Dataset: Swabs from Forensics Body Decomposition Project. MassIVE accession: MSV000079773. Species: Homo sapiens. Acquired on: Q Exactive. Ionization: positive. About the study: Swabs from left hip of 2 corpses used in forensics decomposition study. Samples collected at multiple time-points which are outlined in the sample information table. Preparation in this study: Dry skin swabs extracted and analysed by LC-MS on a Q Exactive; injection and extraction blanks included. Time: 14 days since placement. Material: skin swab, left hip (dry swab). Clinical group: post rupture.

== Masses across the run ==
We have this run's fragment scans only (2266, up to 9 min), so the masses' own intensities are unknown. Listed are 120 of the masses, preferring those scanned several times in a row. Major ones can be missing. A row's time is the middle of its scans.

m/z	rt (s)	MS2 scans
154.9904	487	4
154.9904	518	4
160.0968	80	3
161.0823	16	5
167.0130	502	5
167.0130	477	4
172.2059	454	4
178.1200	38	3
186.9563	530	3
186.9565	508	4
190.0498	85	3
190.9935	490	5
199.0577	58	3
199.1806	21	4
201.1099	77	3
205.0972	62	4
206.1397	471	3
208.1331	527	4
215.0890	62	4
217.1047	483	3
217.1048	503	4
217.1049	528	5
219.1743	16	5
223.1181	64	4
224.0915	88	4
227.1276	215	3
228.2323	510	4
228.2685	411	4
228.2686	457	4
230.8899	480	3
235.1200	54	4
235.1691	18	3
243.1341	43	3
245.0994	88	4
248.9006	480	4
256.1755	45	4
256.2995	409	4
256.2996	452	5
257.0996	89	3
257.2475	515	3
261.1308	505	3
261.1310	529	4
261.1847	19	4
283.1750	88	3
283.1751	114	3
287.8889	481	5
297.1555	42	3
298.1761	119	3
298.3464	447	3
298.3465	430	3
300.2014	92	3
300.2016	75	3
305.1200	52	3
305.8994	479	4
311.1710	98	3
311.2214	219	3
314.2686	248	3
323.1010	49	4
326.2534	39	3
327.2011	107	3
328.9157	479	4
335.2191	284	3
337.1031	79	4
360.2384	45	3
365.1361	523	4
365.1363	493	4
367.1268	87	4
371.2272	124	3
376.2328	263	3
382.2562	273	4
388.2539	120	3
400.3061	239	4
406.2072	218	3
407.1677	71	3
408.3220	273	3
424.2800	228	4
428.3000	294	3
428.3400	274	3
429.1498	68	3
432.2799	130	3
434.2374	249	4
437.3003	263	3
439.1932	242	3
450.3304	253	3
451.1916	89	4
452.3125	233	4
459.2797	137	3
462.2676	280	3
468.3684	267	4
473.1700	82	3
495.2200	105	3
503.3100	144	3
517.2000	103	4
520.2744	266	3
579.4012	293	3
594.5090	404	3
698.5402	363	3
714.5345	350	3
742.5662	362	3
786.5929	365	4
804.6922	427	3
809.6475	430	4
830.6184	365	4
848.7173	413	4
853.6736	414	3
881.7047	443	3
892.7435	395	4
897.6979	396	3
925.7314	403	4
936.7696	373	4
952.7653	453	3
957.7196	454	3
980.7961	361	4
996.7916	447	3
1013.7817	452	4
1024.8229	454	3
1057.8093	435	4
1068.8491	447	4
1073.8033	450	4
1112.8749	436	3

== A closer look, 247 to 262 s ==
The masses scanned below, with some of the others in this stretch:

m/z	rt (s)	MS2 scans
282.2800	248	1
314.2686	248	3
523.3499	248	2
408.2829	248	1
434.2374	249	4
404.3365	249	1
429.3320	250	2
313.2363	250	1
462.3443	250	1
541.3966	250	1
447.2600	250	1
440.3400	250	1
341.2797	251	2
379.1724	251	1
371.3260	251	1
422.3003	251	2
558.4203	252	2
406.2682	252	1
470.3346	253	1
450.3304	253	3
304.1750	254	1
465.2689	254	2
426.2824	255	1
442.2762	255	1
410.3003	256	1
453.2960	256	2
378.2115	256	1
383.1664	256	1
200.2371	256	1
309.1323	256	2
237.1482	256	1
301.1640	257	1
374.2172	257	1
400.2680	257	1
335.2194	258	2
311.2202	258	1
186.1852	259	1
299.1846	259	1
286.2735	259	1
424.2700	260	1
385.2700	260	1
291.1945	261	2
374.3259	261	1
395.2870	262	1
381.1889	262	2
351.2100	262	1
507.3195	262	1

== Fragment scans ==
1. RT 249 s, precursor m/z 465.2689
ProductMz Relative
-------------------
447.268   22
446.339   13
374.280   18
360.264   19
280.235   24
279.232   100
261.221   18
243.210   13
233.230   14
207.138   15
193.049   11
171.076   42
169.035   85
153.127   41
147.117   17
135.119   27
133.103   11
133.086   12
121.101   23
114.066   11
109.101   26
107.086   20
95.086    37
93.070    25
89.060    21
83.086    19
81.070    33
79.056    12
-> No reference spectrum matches. No confident formula. Fragments with one fitting formula: 171.076 C7H11N2O3+, 147.117 C11H15+, 121.101 C9H13+, 109.101 C8H13+, 107.086 C8H11+, 95.086 C7H11+, 93.070 C7H9+, 89.060 C4H9O2+, 83.086 C6H11+, 81.070 C6H9+. Possible markers: 89.060 (polyethylene glycol unit).

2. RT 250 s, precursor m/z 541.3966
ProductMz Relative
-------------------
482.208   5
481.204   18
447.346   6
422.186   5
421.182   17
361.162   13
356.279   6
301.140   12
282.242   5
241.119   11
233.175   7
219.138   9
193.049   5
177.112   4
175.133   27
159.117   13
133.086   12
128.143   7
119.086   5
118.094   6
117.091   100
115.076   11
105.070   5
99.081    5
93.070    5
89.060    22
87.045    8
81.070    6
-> Likely PPG (9), CC(O)COC(C)COC(C)COC(C)COC(C)COC(C)COC(C)COC(C)COC(C)CO (C27H56O10, [M+H]+).
Peaks: 233.175 C12H25O4+; 219.138 C14H19O2+; 193.049 C10H9O4+; 177.112 C8H17O4+; 175.133 C9H19O3+; 159.117 C12H15+; 119.086 C9H11+; 117.091 C6H13O2+; 115.076 C6H11O2+; 105.070 C8H9+; 99.081 C6H11O+; 93.070 C7H9+; 89.060 C4H9O2+ (*COC(C)CO); 87.045 C4H7O2+; 81.070 C6H9+
Candidates for C27H56O10 [M+H]+, with the chance of each: PPG (9), CC(O)COC(C)COC(C)COC(C)COC(C)COC(C)COC(C)COC(C)COC(C)CO 0.83; not listed 0.17

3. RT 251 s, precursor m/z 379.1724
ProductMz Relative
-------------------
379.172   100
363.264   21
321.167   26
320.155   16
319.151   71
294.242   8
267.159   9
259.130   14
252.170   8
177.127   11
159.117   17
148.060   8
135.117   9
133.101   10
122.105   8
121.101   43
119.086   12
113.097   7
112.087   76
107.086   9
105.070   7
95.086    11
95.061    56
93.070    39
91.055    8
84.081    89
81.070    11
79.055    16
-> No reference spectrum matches. Candidate ion formulas, none certain: C16H23N6O5+ 0.22. Neutral losses: C2H4O2 to 319.151. Fragments with one fitting formula: 159.117 C12H15+, 135.117 C10H15+, 121.101 C9H13+, 119.086 C9H11+, 113.097 C7H13O+, 107.086 C8H11+, 105.070 C8H9+, 95.086 C7H11+, 95.061 C5H7N2+, 93.070 C7H9+, 91.055 C7H7+, 84.081 C5H10N+, 81.070 C6H9+, 79.055 C6H7+. Possible markers: 84.081 (lysine or pipecolate immonium).

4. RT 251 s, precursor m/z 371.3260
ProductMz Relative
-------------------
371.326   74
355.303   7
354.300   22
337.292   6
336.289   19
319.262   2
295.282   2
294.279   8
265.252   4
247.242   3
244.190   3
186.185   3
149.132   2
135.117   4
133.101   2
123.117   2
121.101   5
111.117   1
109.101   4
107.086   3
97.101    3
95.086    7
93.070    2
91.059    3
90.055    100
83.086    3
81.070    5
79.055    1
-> Composition C21H43N2O3+; not identified further. Class: Carboxylic acids and derivatives.
Peaks: 371.326 precursor; 354.300 C21H40NO3+ loss of NH3; 336.289 C21H38NO2+ loss of H2O + NH3; 294.279 C19H36NO+ loss of C2H7NO2; 135.117 C10H15+; 121.101 C9H13+; 95.086 C7H11+; 90.055 C3H8NO2+; 81.070 C6H9+

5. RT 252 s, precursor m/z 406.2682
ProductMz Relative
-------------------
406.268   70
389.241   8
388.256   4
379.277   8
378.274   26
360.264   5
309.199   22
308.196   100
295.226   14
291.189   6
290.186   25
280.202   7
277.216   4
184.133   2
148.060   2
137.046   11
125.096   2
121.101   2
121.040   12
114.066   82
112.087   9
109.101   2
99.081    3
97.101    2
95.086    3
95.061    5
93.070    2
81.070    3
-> Best ion formula, uncertain: C22H36N3O4+.
Peaks: 406.268 precursor; 378.274 C21H36N3O3+ loss of CO; 360.264 C21H34N3O2+ loss of CH2O2; 308.196 C16H26N3O3+ loss of C6H10O; 295.226 C18H31O3+; 290.186 C16H24N3O2+; 280.202 C15H26N3O2+; 277.216 C18H29O2+; 121.040 C6H5N2O+; 114.066 C4H8N3O+; 112.087 C5H10N3+; 95.061 C5H7N2+

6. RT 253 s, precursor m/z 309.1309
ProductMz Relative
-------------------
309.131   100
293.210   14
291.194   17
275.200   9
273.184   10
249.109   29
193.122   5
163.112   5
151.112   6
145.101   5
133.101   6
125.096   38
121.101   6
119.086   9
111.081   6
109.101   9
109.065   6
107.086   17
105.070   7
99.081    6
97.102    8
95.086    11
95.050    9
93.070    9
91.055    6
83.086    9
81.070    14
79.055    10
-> Best ion formula, uncertain: C14H22NaO6+.
Peaks: 309.131 precursor; 249.109 C12H18NaO4+ loss of C2H4O2; 193.122 C12H17O2+; 163.112 C11H15O+; 151.112 C10H15O+; 145.101 C11H13+; 125.096 C8H13O+; 121.101 C9H13+; 119.086 C9H11+; 111.081 C7H11O+; 109.101 C8H13+; 109.065 C7H9O+; 107.086 C8H11+; 105.070 C8H9+; 99.081 C6H11O+; 97.102 C7H13+; 95.086 C7H11+; 95.050 C6H7O+; 93.070 C7H9+; 91.055 C7H7+; 83.086 C6H11+; 81.070 C6H9+; 79.055 C6H7+

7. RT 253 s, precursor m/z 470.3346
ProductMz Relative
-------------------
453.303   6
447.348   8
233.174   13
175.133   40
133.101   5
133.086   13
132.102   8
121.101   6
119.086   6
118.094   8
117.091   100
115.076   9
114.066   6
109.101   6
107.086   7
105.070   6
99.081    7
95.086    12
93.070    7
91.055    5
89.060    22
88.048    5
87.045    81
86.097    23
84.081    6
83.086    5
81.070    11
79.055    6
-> Composition C22H48NO9+; not identified further. Class: Organooxygen compounds.
Peaks: 233.174 C12H25O4+; 175.133 C9H19O3+; 121.101 C9H13+; 119.086 C9H11+; 117.091 C6H13O2+; 115.076 C6H11O2+; 109.101 C8H13+; 107.086 C8H11+; 105.070 C8H9+; 99.081 C6H11O+; 95.086 C7H11+; 93.070 C7H9+; 91.055 C7H7+; 89.060 C4H9O2+; 87.045 C4H7O2+; 83.086 C6H11+; 81.070 C6H9+; 79.055 C6H7+

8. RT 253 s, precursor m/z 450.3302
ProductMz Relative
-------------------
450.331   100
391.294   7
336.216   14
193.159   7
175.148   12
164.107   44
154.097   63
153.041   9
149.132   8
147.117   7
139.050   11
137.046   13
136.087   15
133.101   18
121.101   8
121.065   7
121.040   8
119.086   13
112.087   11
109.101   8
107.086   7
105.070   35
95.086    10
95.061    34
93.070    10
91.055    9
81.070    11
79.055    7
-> Best ion formula, uncertain: C25H44N3O4+.
Peaks: 450.331 precursor; 391.294 C23H39N2O3+ loss of C2H5NO; 336.216 C19H30NO4+; 193.159 C13H21O+; 175.148 C13H19+; 164.107 C10H14NO+; 154.097 C7H12N3O+; 149.132 C11H17+; 147.117 C11H15+; 139.050 C6H7N2O2+; 136.087 C7H10N3+; 121.101 C9H13+; 121.065 C8H9O+; 121.040 C6H5N2O+; 119.086 C9H11+; 112.087 C5H10N3+; 109.101 C8H13+; 107.086 C8H11+; 105.070 C8H9+; 95.086 C7H11+; 95.061 C5H7N2+; 93.070 C7H9+; 91.055 C7H7+; 81.070 C6H9+; 79.055 C6H7+

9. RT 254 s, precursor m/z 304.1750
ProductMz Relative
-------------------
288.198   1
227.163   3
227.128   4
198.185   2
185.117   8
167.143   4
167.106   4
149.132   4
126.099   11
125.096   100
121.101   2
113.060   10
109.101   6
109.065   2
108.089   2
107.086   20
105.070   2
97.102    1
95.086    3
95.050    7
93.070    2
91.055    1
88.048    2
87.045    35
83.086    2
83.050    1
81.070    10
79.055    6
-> C14H26NO6+; most likely C14H22O6 as [M+NH4]+. No structure assigned.
Peaks: 185.117 C10H17O3+; 167.143 C11H19O+; 167.106 C10H15O2+; 149.132 C11H17+; 125.096 C8H13O+; 113.060 C6H9O2+; 109.101 C8H13+; 107.086 C8H11+; 95.050 C6H7O+; 87.045 C4H7O2+; 81.070 C6H9+; 79.055 C6H7+

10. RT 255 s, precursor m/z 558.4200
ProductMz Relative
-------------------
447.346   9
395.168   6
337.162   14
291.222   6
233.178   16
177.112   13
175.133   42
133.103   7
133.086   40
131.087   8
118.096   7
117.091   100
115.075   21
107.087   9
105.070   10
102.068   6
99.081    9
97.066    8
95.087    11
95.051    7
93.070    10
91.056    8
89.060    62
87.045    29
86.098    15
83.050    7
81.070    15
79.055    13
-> Elutes with scan 2, and together they fit one molecule, C27H56O10, as [M+H]+ there and [M+NH4]+ here. So this ion is probably C27H60NO10+.
Peaks: 233.178 C15H23NO+•; 177.112 C8H17O4+; 175.133 C9H19O3+; 117.091 C6H13O2+; 115.075 C6H11O2+; 105.070 C8H9+; 99.081 C6H11O+; 93.070 C7H9+; 89.060 C4H9O2+; 87.045 C4H7O2+; 83.050 C5H7O+; 81.070 C6H9+; 79.055 C6H7+

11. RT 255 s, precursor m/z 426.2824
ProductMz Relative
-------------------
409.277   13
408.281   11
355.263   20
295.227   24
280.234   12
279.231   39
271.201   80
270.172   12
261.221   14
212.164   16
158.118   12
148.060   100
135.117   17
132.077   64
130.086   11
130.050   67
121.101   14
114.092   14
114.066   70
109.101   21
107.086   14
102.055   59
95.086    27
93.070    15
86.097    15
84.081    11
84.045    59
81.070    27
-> Best ion formula, uncertain: C23H40NO6+.
Peaks: 295.227 C18H31O3+; 279.231 C18H31O2+; 261.221 C18H29O+; 212.164 C12H22NO2+; 158.118 C8H16NO2+; 148.060 C5H10NO4+; 135.117 C10H15+; 130.086 C6H12NO2+; 130.050 C5H8NO3+; 121.101 C9H13+; 114.092 C6H12NO+; 109.101 C8H13+; 107.086 C8H11+; 102.055 C4H8NO2+; 95.086 C7H11+; 93.070 C7H9+; 86.097 C5H12N+; 84.081 C5H10N+; 84.045 C4H6NO+; 81.070 C6H9+

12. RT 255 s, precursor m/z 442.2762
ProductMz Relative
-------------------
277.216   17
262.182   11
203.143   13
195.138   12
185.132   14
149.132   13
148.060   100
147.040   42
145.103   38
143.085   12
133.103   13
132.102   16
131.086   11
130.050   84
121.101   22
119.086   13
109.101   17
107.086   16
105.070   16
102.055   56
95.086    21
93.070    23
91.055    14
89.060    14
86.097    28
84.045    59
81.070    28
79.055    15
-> C23H40NO7+; most likely C23H39NO7 as [M+H]+. No structure assigned. Class: Carboxylic acids and derivatives.
Peaks: 277.216 C18H29O2+; 203.143 C14H19O+; 195.138 C12H19O2+; 185.132 C14H17+; 149.132 C11H17+; 148.060 C5H10NO4+; 143.085 C11H11+; 132.102 C6H14NO2+; 131.086 C10H11+; 130.050 C5H8NO3+; 121.101 C9H13+; 119.086 C9H11+; 109.101 C8H13+; 107.086 C8H11+; 105.070 C8H9+; 102.055 C4H8NO2+; 95.086 C7H11+; 93.070 C7H9+; 91.055 C7H7+; 89.060 C4H9O2+; 86.097 C5H12N+; 84.045 C4H6NO+; 81.070 C6H9+; 79.055 C6H7+

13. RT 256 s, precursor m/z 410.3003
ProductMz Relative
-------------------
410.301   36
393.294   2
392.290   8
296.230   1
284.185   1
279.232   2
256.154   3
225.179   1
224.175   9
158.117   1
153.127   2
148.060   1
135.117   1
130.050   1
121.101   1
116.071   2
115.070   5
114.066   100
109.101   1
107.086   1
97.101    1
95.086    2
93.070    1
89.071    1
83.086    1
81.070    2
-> Ion C22H40N3O4+; neutral C22H39N3O4, RDBE 5; structure open.
Peaks: 410.301 precursor; 392.290 C22H38N3O3+ loss of H2O; 224.175 C12H22N3O+; 114.066 C4H8N3O+

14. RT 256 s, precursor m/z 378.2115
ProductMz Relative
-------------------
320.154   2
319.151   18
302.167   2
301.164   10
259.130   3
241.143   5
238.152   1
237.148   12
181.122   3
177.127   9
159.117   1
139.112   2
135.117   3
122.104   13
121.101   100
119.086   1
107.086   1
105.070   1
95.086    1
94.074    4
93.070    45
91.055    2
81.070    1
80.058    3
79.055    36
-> C17H32NO8+; most likely C17H28O8 as [M+NH4]+. No structure assigned. Class: Carboxylic acids and derivatives.
Peaks: 301.164 C15H25O6+ loss of C2H7NO2; 241.143 C13H21O4+; 237.148 C14H21O3+; 177.127 C12H17O+; 121.101 C9H13+; 93.070 C7H9+; 79.055 C6H7+
Candidates for C17H28O8 [M+NH4]+, with the chance of each: 4,6,8-triacetyloxynonan-2-yl acetate, CC(=O)OC(C)CC(CC(CC(C)OC(C)=O)OC(C)=O)OC(C)=O 0.21; [5-acetyloxy-3,3-bis(2-acetyloxyethyl)pentyl] acetate, CC(=O)OCCC(CCOC(C)=O)(CCOC(C)=O)CCOC(C)=O 0.14; [(2R,3R,4R,5S)-3,4,5-triacetyloxynonan-2-yl] acetate, CCCCC(OC(C)=O)C(OC(C)=O)C(OC(C)=O)C(C)OC(C)=O 0.06; not listed 0.59

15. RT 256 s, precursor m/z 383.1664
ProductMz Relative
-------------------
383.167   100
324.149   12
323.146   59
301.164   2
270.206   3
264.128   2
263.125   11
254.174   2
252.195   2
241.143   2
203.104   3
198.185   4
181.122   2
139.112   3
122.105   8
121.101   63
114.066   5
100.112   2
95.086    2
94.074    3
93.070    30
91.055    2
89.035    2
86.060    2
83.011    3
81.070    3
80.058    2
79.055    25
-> Appears at about the same time as scan 14, and the two masses fit one molecule, C17H28O8, as [M+NH4]+ there and [M+Na]+ here. The ion is then C17H28NaO8+.
Peaks: 383.167 precursor; 323.146 C15H24NaO6+ loss of C2H4O2; 263.125 C13H20NaO4+; 203.104 C11H16NaO2+; 139.112 C9H15O+; 121.101 C9H13+; 93.070 C7H9+; 83.011 C2H4NaO2+; 81.070 C6H9+; 79.055 C6H7+
Candidates for C17H28O8 [M+Na]+, with the chance of each: 4,6,8-triacetyloxynonan-2-yl acetate, CC(=O)OC(C)CC(CC(CC(C)OC(C)=O)OC(C)=O)OC(C)=O 0.06; [(2R,3R,4R,5S)-3,4,5-triacetyloxynonan-2-yl] acetate, CCCCC(OC(C)=O)C(OC(C)=O)C(OC(C)=O)C(C)OC(C)=O 0.04; not listed 0.90

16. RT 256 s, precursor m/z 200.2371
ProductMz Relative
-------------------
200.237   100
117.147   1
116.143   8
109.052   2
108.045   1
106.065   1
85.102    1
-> Composition C13H30N+; not identified further. Class: Organonitrogen compounds.
Peaks: 200.237 precursor; 116.143 C7H18N+ loss of C6H12; 85.102 C6H13+

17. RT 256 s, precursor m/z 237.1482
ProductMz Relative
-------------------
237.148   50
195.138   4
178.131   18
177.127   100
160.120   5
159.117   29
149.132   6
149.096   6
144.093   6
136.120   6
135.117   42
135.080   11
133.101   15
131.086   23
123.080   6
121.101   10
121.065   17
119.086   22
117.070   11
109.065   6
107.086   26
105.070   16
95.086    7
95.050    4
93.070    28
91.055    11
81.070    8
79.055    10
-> Composition C14H21O3+; not identified further.
Peaks: 237.148 precursor; 195.138 C12H19O2+ loss of C2H2O; 177.127 C12H17O+ loss of C2H4O2; 159.117 C12H15+ loss of C2H6O3; 149.132 C11H17+ loss of C3H4O3; 149.096 C10H13O+ loss of C4H8O2; 135.117 C10H15+; 135.080 C9H11O+; 131.086 C10H11+; 123.080 C8H11O+; 121.101 C9H13+; 121.065 C8H9O+; 119.086 C9H11+; 117.070 C9H9+; 109.065 C7H9O+; 107.086 C8H11+; 105.070 C8H9+; 95.086 C7H11+; 93.070 C7H9+; 91.055 C7H7+; 81.070 C6H9+; 79.055 C6H7+

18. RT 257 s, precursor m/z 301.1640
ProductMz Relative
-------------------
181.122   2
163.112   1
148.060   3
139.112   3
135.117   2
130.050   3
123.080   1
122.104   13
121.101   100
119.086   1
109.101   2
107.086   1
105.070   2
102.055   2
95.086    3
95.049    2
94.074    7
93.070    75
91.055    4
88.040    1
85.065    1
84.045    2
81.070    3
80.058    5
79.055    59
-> C15H25O6+; most likely C15H24O6 as [M+H]+. No structure assigned.
Peaks: 121.101 C9H13+; 93.070 C7H9+; 91.055 C7H7+; 79.055 C6H7+

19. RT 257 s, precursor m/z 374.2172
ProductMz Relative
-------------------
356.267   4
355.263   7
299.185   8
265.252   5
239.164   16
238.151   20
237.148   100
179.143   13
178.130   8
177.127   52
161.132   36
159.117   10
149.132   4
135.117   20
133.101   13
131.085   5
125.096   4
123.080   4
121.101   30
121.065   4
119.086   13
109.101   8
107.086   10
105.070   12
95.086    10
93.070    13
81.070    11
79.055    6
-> C18H32NO7+; most likely C18H28O7 as [M+NH4]+. No structure assigned.
Peaks: 299.185 C16H27O5+ loss of C2H5NO2; 239.164 C14H23O3+; 237.148 C14H21O3+; 179.143 C12H19O+; 177.127 C12H17O+; 161.132 C12H17+; 159.117 C12H15+; 149.132 C11H17+; 135.117 C10H15+; 131.085 C10H11+; 125.096 C8H13O+; 123.080 C8H11O+; 121.101 C9H13+; 121.065 C8H9O+; 119.086 C9H11+; 109.101 C8H13+; 107.086 C8H11+; 105.070 C8H9+; 95.086 C7H11+; 93.070 C7H9+; 81.070 C6H9+; 79.055 C6H7+

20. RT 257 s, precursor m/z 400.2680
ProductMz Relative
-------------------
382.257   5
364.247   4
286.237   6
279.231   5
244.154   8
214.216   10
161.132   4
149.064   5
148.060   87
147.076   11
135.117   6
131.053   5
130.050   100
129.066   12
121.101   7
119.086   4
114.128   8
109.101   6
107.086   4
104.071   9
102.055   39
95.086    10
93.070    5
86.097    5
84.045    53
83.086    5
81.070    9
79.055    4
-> C21H38NO6+; most likely C21H37NO6 as [M+H]+. No structure assigned. Class: Carboxylic acids and derivatives.
Peaks: 382.257 C21H36NO5+ loss of H2O; 364.247 C21H34NO4+ loss of 2 H2O; 286.237 C16H32NO3+; 279.231 C18H31O2+; 244.154 C12H22NO4+; 214.216 C13H28NO+; 148.060 C5H10NO4+; 135.117 C10H15+; 130.050 C5H8NO3+; 121.101 C9H13+; 119.086 C9H11+; 114.128 C7H16N+; 109.101 C8H13+; 104.071 C4H10NO2+; 102.055 C4H8NO2+; 95.086 C7H11+; 93.070 C7H9+; 86.097 C5H12N+; 84.045 C4H6NO+; 83.086 C6H11+; 81.070 C6H9+

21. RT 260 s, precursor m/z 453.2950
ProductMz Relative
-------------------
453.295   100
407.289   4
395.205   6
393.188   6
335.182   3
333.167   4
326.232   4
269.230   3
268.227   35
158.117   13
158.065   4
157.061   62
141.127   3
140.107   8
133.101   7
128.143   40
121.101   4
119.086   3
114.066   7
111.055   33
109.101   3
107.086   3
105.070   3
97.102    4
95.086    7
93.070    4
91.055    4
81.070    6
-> Best ion formula, uncertain: C24H41N2O6+.
Peaks: 453.295 precursor; 407.289 C23H39N2O4+ loss of CH2O2; 326.232 C18H32NO4+; 268.227 C16H30NO2+; 158.117 C8H16NO2+; 157.061 C6H9N2O3+; 141.127 C9H17O+; 140.107 C8H14NO+; 128.143 C8H18N+; 121.101 C9H13+; 119.086 C9H11+; 111.055 C5H7N2O+; 109.101 C8H13+; 107.086 C8H11+; 105.070 C8H9+; 97.102 C7H13+; 95.086 C7H11+; 93.070 C7H9+; 91.055 C7H7+; 81.070 C6H9+

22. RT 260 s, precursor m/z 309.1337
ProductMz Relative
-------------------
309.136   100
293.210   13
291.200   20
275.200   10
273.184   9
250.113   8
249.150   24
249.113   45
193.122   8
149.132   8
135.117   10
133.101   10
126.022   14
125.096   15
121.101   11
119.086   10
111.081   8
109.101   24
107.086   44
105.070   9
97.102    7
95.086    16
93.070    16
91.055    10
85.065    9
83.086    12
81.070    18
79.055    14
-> Comes out with scan 9, and together they fit one molecule, C14H22O6, as [M+NH4]+ there and [M+Na]+ here. From this scan alone: Best ion formula, uncertain: C16H21O6+.
Peaks: 309.136 precursor; 249.113 C14H17O4+ loss of C2H4O2; 193.122 C12H17O2+; 149.132 C11H17+; 135.117 C10H15+; 125.096 C8H13O+; 121.101 C9H13+; 119.086 C9H11+; 111.081 C7H11O+; 109.101 C8H13+; 107.086 C8H11+; 105.070 C8H9+; 97.102 C7H13+; 95.086 C7H11+; 93.070 C7H9+; 91.055 C7H7+; 85.065 C5H9O+; 83.086 C6H11+; 81.070 C6H9+; 79.055 C6H7+

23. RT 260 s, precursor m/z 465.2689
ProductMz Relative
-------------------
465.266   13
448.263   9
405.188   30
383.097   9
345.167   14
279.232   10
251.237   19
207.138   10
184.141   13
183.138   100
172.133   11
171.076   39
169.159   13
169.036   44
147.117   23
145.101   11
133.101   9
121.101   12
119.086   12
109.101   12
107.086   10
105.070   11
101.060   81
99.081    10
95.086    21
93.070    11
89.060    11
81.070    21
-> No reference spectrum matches. No confident formula. Fragments with one fitting formula: 171.076 C7H11N2O3+, 147.117 C11H15+, 145.101 C11H13+, 121.101 C9H13+, 119.086 C9H11+, 109.101 C8H13+, 107.086 C8H11+, 105.070 C8H9+, 101.060 C5H9O2+, 99.081 C6H11O+, 95.086 C7H11+, 93.070 C7H9+, 89.060 C4H9O2+, 81.070 C6H9+.

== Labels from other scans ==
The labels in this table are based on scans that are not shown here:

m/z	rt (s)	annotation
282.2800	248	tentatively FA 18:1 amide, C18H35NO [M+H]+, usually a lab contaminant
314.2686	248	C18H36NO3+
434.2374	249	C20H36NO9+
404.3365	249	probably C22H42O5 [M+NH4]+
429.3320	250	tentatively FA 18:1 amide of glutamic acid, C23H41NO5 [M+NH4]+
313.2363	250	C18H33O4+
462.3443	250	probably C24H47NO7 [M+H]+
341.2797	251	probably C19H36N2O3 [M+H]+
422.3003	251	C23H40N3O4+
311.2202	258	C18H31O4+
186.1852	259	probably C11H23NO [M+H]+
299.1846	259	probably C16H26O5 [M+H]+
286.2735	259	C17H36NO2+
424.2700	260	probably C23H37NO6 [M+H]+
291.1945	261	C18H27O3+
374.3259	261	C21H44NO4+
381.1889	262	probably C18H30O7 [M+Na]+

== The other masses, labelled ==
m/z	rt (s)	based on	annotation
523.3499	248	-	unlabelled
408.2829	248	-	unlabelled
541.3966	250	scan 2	likely PPG (9), C27H56O10 [M+H]+, usually a lab contaminant
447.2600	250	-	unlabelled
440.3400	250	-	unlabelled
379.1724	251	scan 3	unlabelled
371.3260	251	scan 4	C21H43N2O3+
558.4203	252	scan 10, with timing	probably [M+NH4]+ of the molecule that gives 541.3966 (likely PPG (9)), usually a lab contaminant
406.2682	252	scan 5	tentatively C22H36N3O4+
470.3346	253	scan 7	C22H48NO9+
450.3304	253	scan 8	tentatively C25H44N3O4+
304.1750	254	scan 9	probably C14H22O6 [M+NH4]+
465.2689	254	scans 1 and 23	unlabelled
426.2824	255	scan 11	tentatively C23H40NO6+
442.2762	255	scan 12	probably C23H39NO7 [M+H]+
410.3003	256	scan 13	C22H40N3O4+
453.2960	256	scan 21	tentatively C24H41N2O6+
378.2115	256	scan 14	probably C17H28O8 [M+NH4]+
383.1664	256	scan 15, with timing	probably [M+Na]+ of the molecule that gives 378.2115 (C17H28O8)
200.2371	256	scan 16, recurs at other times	C13H30N+ (perhaps background, or a peak's tail)
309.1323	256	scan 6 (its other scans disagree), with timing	probably [M+Na]+ of the molecule that gives 304.1750 (C14H22O6)
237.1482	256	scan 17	C14H21O3+
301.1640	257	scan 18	probably C15H24O6 [M+H]+
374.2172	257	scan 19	probably C18H28O7 [M+NH4]+
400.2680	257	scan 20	probably C21H37NO6 [M+H]+
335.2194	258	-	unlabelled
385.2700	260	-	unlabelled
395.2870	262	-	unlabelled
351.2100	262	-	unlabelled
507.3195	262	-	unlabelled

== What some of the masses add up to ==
- At 250 s, 2 masses probably come from one molecule, likely PPG (9) (C27H56O10), usually a lab contaminant: 541.3966 [M+H]+ and 558.4203 [M+NH4]+.
- At 254 s, 2 masses probably come from one molecule, C14H22O6: 304.1750 [M+NH4]+ and 309.1323 [M+Na]+.
- At 256 s, 2 masses probably come from one molecule, C17H28O8: 378.2115 [M+NH4]+ and 383.1664 [M+Na]+.